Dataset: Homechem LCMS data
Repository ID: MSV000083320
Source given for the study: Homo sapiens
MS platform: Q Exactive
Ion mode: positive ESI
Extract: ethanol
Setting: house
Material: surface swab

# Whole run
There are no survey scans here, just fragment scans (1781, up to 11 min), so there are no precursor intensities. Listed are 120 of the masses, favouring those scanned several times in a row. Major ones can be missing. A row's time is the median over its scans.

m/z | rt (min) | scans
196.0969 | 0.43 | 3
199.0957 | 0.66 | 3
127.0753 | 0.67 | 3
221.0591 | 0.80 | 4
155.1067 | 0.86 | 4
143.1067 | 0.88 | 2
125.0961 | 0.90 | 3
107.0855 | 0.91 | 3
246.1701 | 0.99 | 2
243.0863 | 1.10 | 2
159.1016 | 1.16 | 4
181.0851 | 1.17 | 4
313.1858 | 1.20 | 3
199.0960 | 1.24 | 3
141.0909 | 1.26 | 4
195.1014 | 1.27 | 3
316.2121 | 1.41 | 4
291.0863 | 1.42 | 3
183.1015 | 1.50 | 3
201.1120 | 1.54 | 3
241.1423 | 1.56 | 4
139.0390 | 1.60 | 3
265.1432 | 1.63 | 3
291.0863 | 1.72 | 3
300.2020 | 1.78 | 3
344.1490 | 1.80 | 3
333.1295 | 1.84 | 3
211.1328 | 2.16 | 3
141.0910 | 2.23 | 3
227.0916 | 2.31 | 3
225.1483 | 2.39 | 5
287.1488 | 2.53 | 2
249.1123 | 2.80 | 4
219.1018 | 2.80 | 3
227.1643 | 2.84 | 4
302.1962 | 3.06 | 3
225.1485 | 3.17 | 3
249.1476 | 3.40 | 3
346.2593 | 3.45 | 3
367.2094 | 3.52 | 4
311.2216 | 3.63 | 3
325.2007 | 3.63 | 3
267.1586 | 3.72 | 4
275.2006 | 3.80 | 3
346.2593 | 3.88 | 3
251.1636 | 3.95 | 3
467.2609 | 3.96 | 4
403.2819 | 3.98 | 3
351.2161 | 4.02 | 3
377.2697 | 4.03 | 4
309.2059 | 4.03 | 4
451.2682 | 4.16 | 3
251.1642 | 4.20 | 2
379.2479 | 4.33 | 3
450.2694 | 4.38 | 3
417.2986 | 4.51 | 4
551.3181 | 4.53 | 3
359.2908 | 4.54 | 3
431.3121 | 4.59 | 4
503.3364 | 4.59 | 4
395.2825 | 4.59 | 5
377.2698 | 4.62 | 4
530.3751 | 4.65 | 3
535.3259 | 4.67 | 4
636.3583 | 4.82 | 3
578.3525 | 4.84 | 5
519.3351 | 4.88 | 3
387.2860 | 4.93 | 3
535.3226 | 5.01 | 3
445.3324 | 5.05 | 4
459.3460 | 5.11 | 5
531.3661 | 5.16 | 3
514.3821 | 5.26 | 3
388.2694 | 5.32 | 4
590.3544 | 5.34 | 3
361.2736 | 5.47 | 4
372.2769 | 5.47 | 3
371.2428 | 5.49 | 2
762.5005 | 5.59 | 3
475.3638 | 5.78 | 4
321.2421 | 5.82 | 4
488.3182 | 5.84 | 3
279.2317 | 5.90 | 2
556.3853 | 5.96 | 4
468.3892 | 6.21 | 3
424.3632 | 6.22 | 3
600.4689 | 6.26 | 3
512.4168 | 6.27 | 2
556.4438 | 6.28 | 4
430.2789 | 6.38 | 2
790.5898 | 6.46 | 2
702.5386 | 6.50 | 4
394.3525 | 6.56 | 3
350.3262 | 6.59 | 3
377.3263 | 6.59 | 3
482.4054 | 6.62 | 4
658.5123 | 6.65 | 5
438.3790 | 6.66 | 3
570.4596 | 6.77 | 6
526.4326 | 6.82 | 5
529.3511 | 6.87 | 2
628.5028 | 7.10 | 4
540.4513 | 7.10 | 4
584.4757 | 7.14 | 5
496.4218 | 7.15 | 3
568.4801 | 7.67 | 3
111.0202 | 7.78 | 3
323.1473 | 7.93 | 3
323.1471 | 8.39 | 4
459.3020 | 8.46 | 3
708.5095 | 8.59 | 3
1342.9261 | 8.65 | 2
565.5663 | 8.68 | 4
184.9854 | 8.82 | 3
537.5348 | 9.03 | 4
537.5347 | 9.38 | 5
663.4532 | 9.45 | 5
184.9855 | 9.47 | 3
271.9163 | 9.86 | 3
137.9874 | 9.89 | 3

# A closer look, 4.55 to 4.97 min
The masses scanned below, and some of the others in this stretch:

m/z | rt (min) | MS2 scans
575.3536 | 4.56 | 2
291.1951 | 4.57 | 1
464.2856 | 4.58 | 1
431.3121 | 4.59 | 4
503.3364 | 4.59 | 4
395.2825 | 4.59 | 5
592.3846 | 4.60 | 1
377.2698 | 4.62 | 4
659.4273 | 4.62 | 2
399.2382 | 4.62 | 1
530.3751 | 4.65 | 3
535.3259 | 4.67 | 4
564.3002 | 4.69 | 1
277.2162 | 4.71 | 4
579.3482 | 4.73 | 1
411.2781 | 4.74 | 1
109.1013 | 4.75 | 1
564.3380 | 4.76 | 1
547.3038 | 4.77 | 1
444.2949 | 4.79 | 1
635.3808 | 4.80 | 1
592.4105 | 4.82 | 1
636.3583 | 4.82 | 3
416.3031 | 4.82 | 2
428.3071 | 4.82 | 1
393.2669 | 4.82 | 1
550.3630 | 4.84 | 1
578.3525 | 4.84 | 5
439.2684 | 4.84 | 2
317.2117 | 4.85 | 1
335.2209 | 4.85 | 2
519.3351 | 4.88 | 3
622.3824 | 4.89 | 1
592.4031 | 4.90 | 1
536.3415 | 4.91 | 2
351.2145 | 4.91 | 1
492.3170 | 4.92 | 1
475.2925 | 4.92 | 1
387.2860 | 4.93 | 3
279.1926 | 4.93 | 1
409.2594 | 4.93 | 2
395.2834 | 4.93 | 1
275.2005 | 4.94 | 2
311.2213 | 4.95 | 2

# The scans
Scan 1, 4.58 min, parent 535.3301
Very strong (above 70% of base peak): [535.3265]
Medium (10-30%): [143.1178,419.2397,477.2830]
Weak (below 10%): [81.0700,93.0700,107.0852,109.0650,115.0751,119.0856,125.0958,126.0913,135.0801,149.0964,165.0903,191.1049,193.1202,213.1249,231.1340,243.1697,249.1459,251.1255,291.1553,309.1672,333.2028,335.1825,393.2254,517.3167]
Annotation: Fragments with one fitting formula: 149.0964 C10H13O+, 143.1178 C7H15N2O+, 126.0913 C7H12NO+, 119.0856 C9H11+, 109.0650 C7H9O+, 107.0852 C8H11+, 93.0700 C7H9+, 81.0700 C6H9+. No confident formula. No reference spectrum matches.

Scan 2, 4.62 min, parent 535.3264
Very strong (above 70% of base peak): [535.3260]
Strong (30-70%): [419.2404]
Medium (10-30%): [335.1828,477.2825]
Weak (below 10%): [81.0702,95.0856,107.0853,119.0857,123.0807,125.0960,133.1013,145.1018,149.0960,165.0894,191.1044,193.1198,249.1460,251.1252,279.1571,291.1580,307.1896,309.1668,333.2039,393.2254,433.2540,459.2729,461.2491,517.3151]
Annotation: Neutral losses: H2O to 517.3151. Fragments with one fitting formula: 149.0960 C10H13O+, 145.1018 C11H13+, 133.1013 C10H13+, 125.0960 C8H13O+, 123.0807 C8H11O+, 119.0857 C9H11+, 107.0853 C8H11+, 95.0856 C7H11+, 81.0702 C6H9+. No confident formula. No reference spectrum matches.

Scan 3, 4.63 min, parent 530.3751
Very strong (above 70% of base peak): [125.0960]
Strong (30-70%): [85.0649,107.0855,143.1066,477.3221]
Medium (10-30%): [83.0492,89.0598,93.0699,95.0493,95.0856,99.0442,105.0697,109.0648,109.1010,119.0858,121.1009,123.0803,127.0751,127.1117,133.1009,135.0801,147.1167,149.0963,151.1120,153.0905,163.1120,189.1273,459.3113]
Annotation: Fragments with one fitting formula: 163.1120 C11H15O+, 151.1120 C10H15O+, 149.0963 C10H13O+, 147.1167 C11H15+, 143.1066 C8H15O2+, 133.1009 C10H13+, 127.1117 C8H15O+, 125.0960 C8H13O+, 123.0803 C8H11O+, 121.1009 C9H13+, 119.0858 C9H11+, 109.1010 C8H13+, 109.0648 C7H9O+, 107.0855 C8H11+, 105.0697 C8H9+, 99.0442 C5H7O2+, 95.0856 C7H11+, 95.0493 C6H7O+, 93.0699 C7H9+, 89.0598 C4H9O2+, 85.0649 C5H9O+, 83.0492 C5H7O+. Commonly read as 89.0598 (polyethylene glycol unit), though other structures fit. No confident formula. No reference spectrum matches.

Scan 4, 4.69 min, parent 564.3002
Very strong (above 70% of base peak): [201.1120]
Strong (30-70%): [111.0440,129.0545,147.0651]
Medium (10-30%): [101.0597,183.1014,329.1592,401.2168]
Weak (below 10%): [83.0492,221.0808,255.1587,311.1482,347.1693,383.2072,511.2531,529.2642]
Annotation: Likely formula C26H42O12 ([M+NH4]+, ion C26H46NO12+). Confidence 0.98. Class: Carboxylic acids and derivatives.
Possible structures for C26H42O12 [M+NH4]+ (probability): O=C(O)CCCCC(=O)OCCCCOC(=O)CCCCC(=O)OCCCCOC(=O)CCCCC(=O)O (in silico) 0.18; none of these 0.82
Annotated peaks: m/z 529.2642 C26H41O11+ (H2O + NH3 lost); m/z 401.2168 C20H33O8+; m/z 329.1592 C16H25O7+; m/z 201.1120 C10H17O4+; m/z 183.1014 C10H15O3+; m/z 147.0651 C6H11O4+; m/z 129.0545 C6H9O3+; m/z 111.0440 C6H7O2+; m/z 101.0597 C5H9O2+; m/z 83.0492 C5H7O+

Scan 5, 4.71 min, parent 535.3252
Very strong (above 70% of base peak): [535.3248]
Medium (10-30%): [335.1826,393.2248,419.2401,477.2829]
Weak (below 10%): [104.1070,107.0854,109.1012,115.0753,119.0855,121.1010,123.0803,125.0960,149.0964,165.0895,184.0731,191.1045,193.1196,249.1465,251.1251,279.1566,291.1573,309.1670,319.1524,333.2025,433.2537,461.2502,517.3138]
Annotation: Neutral losses: H2O to 517.3138. Fragments with one fitting formula: 149.0964 C10H13O+, 125.0960 C8H13O+, 123.0803 C8H11O+, 121.1010 C9H13+, 119.0855 C9H11+, 115.0753 C6H11O2+, 109.1012 C8H13+, 107.0854 C8H11+, 104.1070 C5H14NO+. Commonly read as 104.1070 (choline), though other structures fit. No confident formula. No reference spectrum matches.

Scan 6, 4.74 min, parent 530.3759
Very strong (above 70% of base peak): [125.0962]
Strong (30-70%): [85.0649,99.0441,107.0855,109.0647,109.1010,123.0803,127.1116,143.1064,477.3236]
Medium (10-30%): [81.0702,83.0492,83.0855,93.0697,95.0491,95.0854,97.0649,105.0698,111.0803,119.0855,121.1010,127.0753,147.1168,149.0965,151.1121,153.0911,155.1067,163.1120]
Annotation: Ranked ion formulas (unconfirmed): C32H53NO3P+ 0.70. The first would be C32H52NO3P as [M+H]+. If C32H53NO3P+: peaks explained: 147.1168 C11H15+, 121.1010 C9H13+, 119.0855 C9H11+, 109.1010 C8H13+, 107.0855 C8H11+, 105.0698 C8H9+, 95.0854 C7H11+, 93.0697 C7H9+, 83.0855 C6H11+, 81.0702 C6H9+. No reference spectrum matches.

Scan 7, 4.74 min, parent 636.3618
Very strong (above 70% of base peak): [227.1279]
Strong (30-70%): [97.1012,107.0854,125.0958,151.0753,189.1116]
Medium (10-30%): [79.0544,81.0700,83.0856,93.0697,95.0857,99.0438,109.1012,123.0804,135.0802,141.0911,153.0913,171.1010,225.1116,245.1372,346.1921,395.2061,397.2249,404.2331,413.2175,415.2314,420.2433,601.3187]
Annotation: Tentative composition C30H54NO13+.
Annotated peaks: m/z 415.2314 C21H35O8+; m/z 413.2175 C21H33O8+; m/z 346.1921 C24H26O2+•; m/z 245.1372 C12H21O5+; m/z 227.1279 C12H19O4+; m/z 225.1116 C12H17O4+; m/z 189.1116 C9H17O4+; m/z 171.1010 C9H15O3+; m/z 153.0913 C9H13O2+; m/z 151.0753 C9H11O2+; m/z 141.0911 C8H13O2+; m/z 135.0802 C9H11O+; m/z 125.0958 C8H13O+; m/z 123.0804 C8H11O+; m/z 109.1012 C8H13+; m/z 107.0854 C8H11+; m/z 99.0438 C5H7O2+; m/z 97.1012 C7H13+; m/z 95.0857 C7H11+; m/z 93.0697 C7H9+; m/z 83.0856 C6H11+; m/z 81.0700 C6H9+; m/z 79.0544 C6H7+

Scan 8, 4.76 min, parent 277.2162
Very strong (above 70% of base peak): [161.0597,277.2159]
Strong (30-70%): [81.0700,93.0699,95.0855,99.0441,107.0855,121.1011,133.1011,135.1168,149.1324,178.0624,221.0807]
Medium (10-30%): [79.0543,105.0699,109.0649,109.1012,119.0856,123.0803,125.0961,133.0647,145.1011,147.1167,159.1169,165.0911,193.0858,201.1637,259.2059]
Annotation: Ion formula C18H29O2+; adduct and structure open. Confidence 1.00.
Annotated peaks: m/z 277.2159 C18H29O2+ (precursor); m/z 259.2059 C18H27O+ (H2O lost); m/z 201.1637 C15H21+ (C3H8O2 lost); m/z 165.0911 C10H13O2+; m/z 159.1169 C12H15+; m/z 149.1324 C11H17+; m/z 147.1167 C11H15+; m/z 145.1011 C11H13+; m/z 135.1168 C10H15+; m/z 133.1011 C10H13+; m/z 133.0647 C9H9O+; m/z 125.0961 C8H13O+; m/z 123.0803 C8H11O+; m/z 121.1011 C9H13+; m/z 119.0856 C9H11+; m/z 109.1012 C8H13+; m/z 109.0649 C7H9O+; m/z 107.0855 C8H11+; m/z 105.0699 C8H9+; m/z 99.0441 C5H7O2+; m/z 95.0855 C7H11+; m/z 93.0699 C7H9+; m/z 81.0700 C6H9+; m/z 79.0543 C6H7+

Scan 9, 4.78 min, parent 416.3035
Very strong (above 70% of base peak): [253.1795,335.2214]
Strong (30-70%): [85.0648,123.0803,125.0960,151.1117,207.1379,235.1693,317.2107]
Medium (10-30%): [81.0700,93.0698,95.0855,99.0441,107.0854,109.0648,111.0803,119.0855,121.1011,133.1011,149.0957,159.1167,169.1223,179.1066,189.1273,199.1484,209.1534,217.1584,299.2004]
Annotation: Fragments with one fitting formula: 169.1223 C10H17O2+, 159.1167 C12H15+, 151.1117 C10H15O+, 133.1011 C10H13+, 125.0960 C8H13O+, 123.0803 C8H11O+, 121.1011 C9H13+, 119.0855 C9H11+, 111.0803 C7H11O+, 109.0648 C7H9O+, 107.0854 C8H11+, 99.0441 C5H7O2+, 95.0855 C7H11+, 93.0698 C7H9+, 85.0648 C5H9O+, 81.0700 C6H9+. No confident formula. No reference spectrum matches.

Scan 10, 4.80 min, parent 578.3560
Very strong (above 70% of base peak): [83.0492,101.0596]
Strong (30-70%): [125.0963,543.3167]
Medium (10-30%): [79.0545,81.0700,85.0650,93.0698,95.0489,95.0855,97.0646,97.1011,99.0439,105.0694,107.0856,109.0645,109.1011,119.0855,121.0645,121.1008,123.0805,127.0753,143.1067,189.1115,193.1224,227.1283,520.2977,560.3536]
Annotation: Tentative composition C28H52NO11+. Confidence 0.64.
Annotated peaks: m/z 543.3167 C28H47O10+ (H2O + NH3 lost); m/z 227.1283 C12H19O4+; m/z 193.1224 C12H17O2+; m/z 189.1115 C9H17O4+; m/z 143.1067 C8H15O2+; m/z 127.0753 C7H11O2+; m/z 125.0963 C8H13O+; m/z 123.0805 C8H11O+; m/z 121.1008 C9H13+; m/z 121.0645 C8H9O+; m/z 119.0855 C9H11+; m/z 109.1011 C8H13+; m/z 109.0645 C7H9O+; m/z 107.0856 C8H11+; m/z 105.0694 C8H9+; m/z 101.0596 C5H9O2+; m/z 99.0439 C5H7O2+; m/z 97.1011 C7H13+; m/z 97.0646 C6H9O+; m/z 95.0855 C7H11+; m/z 95.0489 C6H7O+; m/z 93.0698 C7H9+; m/z 85.0650 C5H9O+; m/z 83.0492 C5H7O+; m/z 81.0700 C6H9+; m/z 79.0545 C6H7+

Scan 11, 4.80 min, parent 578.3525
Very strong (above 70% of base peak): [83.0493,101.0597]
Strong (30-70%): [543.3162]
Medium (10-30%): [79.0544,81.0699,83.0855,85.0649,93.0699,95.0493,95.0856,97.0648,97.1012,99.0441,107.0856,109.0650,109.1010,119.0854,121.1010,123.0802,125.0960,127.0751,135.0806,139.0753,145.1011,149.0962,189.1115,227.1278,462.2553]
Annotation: Tentative composition C28H52NO11+. Confidence 0.64.
Annotated peaks: m/z 543.3162 C28H47O10+ (H2O + NH3 lost); m/z 227.1278 C12H19O4+; m/z 189.1115 C9H17O4+; m/z 149.0962 C10H13O+; m/z 145.1011 C11H13+; m/z 139.0753 C8H11O2+; m/z 135.0806 C9H11O+; m/z 127.0751 C7H11O2+; m/z 125.0960 C8H13O+; m/z 123.0802 C8H11O+; m/z 121.1010 C9H13+; m/z 119.0854 C9H11+; m/z 109.1010 C8H13+; m/z 109.0650 C7H9O+; m/z 107.0856 C8H11+; m/z 101.0597 C5H9O2+; m/z 99.0441 C5H7O2+; m/z 97.1012 C7H13+; m/z 97.0648 C6H9O+; m/z 95.0856 C7H11+; m/z 95.0493 C6H7O+; m/z 93.0699 C7H9+; m/z 85.0649 C5H9O+; m/z 83.0855 C6H11+; m/z 83.0493 C5H7O+; m/z 81.0699 C6H9+; m/z 79.0544 C6H7+

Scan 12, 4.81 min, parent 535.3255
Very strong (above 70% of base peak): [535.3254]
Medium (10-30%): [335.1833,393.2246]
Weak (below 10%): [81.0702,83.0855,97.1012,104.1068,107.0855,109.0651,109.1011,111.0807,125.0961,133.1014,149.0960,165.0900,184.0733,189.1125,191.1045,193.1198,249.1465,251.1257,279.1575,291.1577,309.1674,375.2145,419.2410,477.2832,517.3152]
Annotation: Tentative composition C30H47O8+. A better scan would help confirm this. Confidence 0.85.
Possible structures for C30H46O8 [M+H]+ (probability): Cucurbitacin H, CC1(C)C(=O)C(O)CC2C1=CCC1C2(C)C(=O)CC2(C)C(C(C)(O)C(=O)CC(O)C(C)(C)O)C(O)CC12C 0.11; CC(C)(O)C(O)CC(=O)C(C)(O)C1C(O)CC2(C)C3CC=C4C(CC(=O)C(O)C4(C)C)C3(C)C(=O)CC12C 0.09; C=C1CC(O)C(CCC2CCC3(OC2)OC2(O)CCC3(C)OC2(C)C)C(C)(C)C1CC=C1C(=O)COC1O 0.03; none of these 0.77
Annotated peaks: m/z 535.3254 C30H47O8+ (precursor); m/z 517.3152 C30H45O7+ (H2O lost); m/z 477.2832 C27H41O7+ (C3H6O lost); m/z 419.2410 C24H35O6+; m/z 291.1577 C17H23O4+; m/z 189.1125 C9H17O4+; m/z 149.0960 C10H13O+; m/z 133.1014 C10H13+; m/z 125.0961 C8H13O+; m/z 111.0807 C7H11O+; m/z 109.1011 C8H13+; m/z 109.0651 C7H9O+; m/z 107.0855 C8H11+; m/z 97.1012 C7H13+; m/z 83.0855 C6H11+; m/z 81.0702 C6H9+

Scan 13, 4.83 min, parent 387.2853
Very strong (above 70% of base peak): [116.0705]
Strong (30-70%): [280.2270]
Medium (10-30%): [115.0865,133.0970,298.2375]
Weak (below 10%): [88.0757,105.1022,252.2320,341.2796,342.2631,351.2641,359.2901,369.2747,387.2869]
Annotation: Tentative composition C20H39N2O5+. Confidence 0.69. Class: Carboxylic acids and derivatives.
Possible structures for C20H38N2O5 [M+H]+ (probability): NCCCC(NC(=O)CCCCCCCCCCCCCC(=O)O)C(=O)O (in silico) 0.15; none of these 0.85
Annotated peaks: m/z 387.2869 C20H39N2O5+ (precursor); m/z 369.2747 C20H37N2O4+ (H2O lost); m/z 359.2901 C19H39N2O4+ (CO lost); m/z 341.2796 C19H37N2O3+ (CH2O2 lost); m/z 298.2375 C17H32NO3+ (C3H7NO2 lost); m/z 280.2270 C17H30NO2+; m/z 133.0970 C5H13N2O2+; m/z 116.0705 C5H10NO2+; m/z 115.0865 C5H11N2O+

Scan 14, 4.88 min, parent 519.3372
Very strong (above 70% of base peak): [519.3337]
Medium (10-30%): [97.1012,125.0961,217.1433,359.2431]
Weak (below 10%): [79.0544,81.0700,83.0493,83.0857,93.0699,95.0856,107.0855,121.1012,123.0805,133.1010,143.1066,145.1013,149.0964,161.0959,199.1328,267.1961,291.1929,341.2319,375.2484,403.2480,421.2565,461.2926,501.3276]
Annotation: Neutral losses: H2O to 501.3276. Fragments with one fitting formula: 149.0964 C10H13O+, 145.1013 C11H13+, 143.1066 C8H15O2+, 133.1010 C10H13+, 125.0961 C8H13O+, 123.0805 C8H11O+, 121.1012 C9H13+, 107.0855 C8H11+, 97.1012 C7H13+, 95.0856 C7H11+, 93.0699 C7H9+, 83.0857 C6H11+, 83.0493 C5H7O+, 81.0700 C6H9+, 79.0544 C6H7+. No confident formula. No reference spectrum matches.

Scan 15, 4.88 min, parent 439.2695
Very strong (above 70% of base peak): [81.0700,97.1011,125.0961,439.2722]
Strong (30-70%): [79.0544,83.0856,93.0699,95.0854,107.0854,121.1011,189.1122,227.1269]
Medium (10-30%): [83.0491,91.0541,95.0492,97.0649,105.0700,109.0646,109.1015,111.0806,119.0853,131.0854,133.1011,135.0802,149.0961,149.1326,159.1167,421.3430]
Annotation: Ranked ion formulas (unconfirmed): C24H39O7+ 0.75. The first would be C24H38O7 as [M+H]+. If C24H39O7+: fragments: 227.1269 C12H19O4+, 189.1122 C9H17O4+, 159.1167 C12H15+, 149.1326 C11H17+, 149.0961 C10H13O+, 135.0802 C9H11O+, 133.1011 C10H13+, 131.0854 C10H11+, 125.0961 C8H13O+, 121.1011 C9H13+, 119.0853 C9H11+, 111.0806 C7H11O+, 109.1015 C8H13+, 109.0646 C7H9O+, 107.0854 C8H11+, 105.0700 C8H9+, 97.1011 C7H13+, 97.0649 C6H9O+, 95.0854 C7H11+, 95.0492 C6H7O+, 93.0699 C7H9+, 91.0541 C7H7+, 83.0856 C6H11+, 83.0491 C5H7O+, 81.0700 C6H9+, 79.0544 C6H7+. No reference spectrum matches.

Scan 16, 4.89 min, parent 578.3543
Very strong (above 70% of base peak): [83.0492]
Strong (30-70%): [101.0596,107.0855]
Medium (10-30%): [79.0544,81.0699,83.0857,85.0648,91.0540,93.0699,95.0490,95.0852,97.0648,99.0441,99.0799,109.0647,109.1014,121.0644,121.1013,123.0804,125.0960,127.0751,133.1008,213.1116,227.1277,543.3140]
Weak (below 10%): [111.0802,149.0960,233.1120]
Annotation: Tentative composition C28H52NO11+. Confidence 0.64.
Annotated peaks: m/z 543.3140 C28H47O10+ (H2O + NH3 lost); m/z 227.1277 C12H19O4+; m/z 213.1116 C11H17O4+; m/z 149.0960 C10H13O+; m/z 133.1008 C10H13+; m/z 127.0751 C7H11O2+; m/z 125.0960 C8H13O+; m/z 123.0804 C8H11O+; m/z 121.1013 C9H13+; m/z 121.0644 C8H9O+; m/z 111.0802 C7H11O+; m/z 109.1014 C8H13+; m/z 109.0647 C7H9O+; m/z 107.0855 C8H11+; m/z 101.0596 C5H9O2+; m/z 99.0799 C6H11O+; m/z 99.0441 C5H7O2+; m/z 97.0648 C6H9O+; m/z 95.0852 C7H11+; m/z 95.0490 C6H7O+; m/z 93.0699 C7H9+; m/z 91.0540 C7H7+; m/z 85.0648 C5H9O+; m/z 83.0857 C6H11+; m/z 83.0492 C5H7O+; m/z 81.0699 C6H9+; m/z 79.0544 C6H7+

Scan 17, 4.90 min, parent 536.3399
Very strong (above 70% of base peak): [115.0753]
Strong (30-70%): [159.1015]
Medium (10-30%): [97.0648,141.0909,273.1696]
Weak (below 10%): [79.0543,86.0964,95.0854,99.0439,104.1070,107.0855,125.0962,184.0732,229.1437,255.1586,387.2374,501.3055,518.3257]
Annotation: Likely formula C26H46O10 ([M+NH4]+, ion C26H50NO10+). Confidence 0.98. Class: Fatty Acyls.
Possible structures for C26H46O10 [M+NH4]+ (probability): O=C(CCCCCO)OCCCCCC(=O)OCCOC(=O)CCCCCOC(=O)CCCCCO 0.44; O=C(CCCCCO)OCCCCCC(=O)OCCCCCC(=O)OCCOC(=O)CCCCCO (in silico) 0.04; none of these 0.52
Annotated peaks: m/z 273.1696 C14H25O5+; m/z 159.1015 C8H15O3+; m/z 141.0909 C8H13O2+; m/z 115.0753 C6H11O2+; m/z 97.0648 C6H9O+

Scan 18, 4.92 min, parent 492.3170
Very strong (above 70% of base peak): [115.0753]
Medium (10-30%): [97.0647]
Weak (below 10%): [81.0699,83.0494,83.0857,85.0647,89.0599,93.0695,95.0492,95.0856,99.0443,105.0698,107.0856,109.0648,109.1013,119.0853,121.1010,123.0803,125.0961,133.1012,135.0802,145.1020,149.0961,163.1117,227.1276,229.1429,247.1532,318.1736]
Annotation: Tentative composition C24H46NO9+. Confidence 0.51.
Annotated peaks: m/z 229.1429 C12H21O4+; m/z 125.0961 C8H13O+; m/z 115.0753 C6H11O2+; m/z 107.0856 C8H11+; m/z 97.0647 C6H9O+; m/z 95.0856 C7H11+

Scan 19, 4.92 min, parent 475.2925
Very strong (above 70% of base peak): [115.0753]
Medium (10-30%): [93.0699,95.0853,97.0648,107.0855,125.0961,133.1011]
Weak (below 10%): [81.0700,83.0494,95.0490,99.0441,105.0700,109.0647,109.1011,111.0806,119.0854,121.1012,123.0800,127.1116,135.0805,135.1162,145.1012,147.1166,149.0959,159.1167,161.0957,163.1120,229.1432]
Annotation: [M+H]+ of C24H42O9, probably CC1OC(OC2CCC(OC3CCC(OC4CCC(O)OC4C)OC3C)OC2C)CCC1O. Confidence 0.71.
Possible structures for C24H42O9 [M+H]+ (probability): CC1OC(OC2CCC(OC3CCC(OC4CCC(O)OC4C)OC3C)OC2C)CCC1O 0.71; none of these 0.29
Annotated peaks: m/z 229.1432 C12H21O4+; m/z 163.1120 C11H15O+; m/z 161.0957 C11H13O+; m/z 159.1167 C12H15+; m/z 149.0959 C10H13O+; m/z 147.1166 C11H15+; m/z 145.1012 C11H13+; m/z 135.1162 C10H15+; m/z 135.0805 C9H11O+; m/z 133.1011 C10H13+; m/z 127.1116 C8H15O+; m/z 125.0961 C8H13O+; m/z 123.0800 C8H11O+; m/z 121.1012 C9H13+; m/z 119.0854 C9H11+; m/z 115.0753 C6H11O2+; m/z 111.0806 C7H11O+; m/z 109.1011 C8H13+; m/z 109.0647 C7H9O+; m/z 107.0855 C8H11+; m/z 105.0700 C8H9+; m/z 99.0441 C5H7O2+; m/z 97.0648 C6H9O+; m/z 95.0853 C7H11+; m/z 95.0490 C6H7O+; m/z 93.0699 C7H9+; m/z 83.0494 C5H7O+; m/z 81.0700 C6H9+

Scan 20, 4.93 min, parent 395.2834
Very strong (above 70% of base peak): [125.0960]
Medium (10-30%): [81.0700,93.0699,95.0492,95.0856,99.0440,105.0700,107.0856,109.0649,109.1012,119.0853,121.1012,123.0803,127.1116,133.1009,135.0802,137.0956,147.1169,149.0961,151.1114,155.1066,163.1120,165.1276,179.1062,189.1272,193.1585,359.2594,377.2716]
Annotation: Neutral losses: H2O to 377.2716. Fragments with one fitting formula: 165.1276 C11H17O+, 163.1120 C11H15O+, 155.1066 C9H15O2+, 149.0961 C10H13O+, 147.1169 C11H15+, 135.0802 C9H11O+, 133.1009 C10H13+, 127.1116 C8H15O+, 125.0960 C8H13O+, 123.0803 C8H11O+, 121.1012 C9H13+, 119.0853 C9H11+, 109.1012 C8H13+, 109.0649 C7H9O+, 107.0856 C8H11+, 105.0700 C8H9+, 99.0440 C5H7O2+, 95.0856 C7H11+, 95.0492 C6H7O+, 93.0699 C7H9+, 81.0700 C6H9+. No confident formula. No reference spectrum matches.

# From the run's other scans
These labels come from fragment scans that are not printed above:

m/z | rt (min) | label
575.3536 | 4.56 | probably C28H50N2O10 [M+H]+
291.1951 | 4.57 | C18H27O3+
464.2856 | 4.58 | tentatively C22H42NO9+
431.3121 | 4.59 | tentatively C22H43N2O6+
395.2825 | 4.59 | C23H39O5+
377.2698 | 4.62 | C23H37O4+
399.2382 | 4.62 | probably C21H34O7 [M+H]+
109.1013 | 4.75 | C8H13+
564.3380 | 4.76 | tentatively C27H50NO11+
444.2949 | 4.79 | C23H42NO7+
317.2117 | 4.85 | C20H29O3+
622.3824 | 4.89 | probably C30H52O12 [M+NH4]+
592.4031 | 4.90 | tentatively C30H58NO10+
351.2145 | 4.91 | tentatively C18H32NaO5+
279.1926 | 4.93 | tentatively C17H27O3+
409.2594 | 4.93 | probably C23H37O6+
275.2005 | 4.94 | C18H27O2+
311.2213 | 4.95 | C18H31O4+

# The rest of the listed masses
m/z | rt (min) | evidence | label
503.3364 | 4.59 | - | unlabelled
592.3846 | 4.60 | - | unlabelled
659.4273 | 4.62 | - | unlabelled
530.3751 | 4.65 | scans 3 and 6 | unlabelled
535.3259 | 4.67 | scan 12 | tentatively C30H47O8+
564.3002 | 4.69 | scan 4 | probably C26H42O12 [M+NH4]+
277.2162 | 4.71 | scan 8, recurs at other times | C18H29O2+ (perhaps background, or a peak's tail)
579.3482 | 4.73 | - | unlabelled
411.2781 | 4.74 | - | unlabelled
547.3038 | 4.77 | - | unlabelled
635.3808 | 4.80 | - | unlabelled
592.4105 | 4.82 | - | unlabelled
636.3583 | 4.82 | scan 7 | tentatively C30H54NO13+
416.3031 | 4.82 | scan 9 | unlabelled
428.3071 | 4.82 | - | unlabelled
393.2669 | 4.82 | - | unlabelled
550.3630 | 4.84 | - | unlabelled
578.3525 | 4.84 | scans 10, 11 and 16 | tentatively C28H52NO11+
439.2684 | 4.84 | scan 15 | unlabelled
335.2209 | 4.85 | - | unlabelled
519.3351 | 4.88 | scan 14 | unlabelled
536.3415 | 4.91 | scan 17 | probably C26H46O10 [M+NH4]+
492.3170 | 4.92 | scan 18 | tentatively C24H46NO9+
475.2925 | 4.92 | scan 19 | likely CC1OC(OC2CCC(OC3CCC(OC4CCC(O)OC4C)OC3C)OC2C)CCC1O, C24H42O9 [M+H]+
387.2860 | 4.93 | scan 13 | tentatively C20H39N2O5+
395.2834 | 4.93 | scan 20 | unlabelled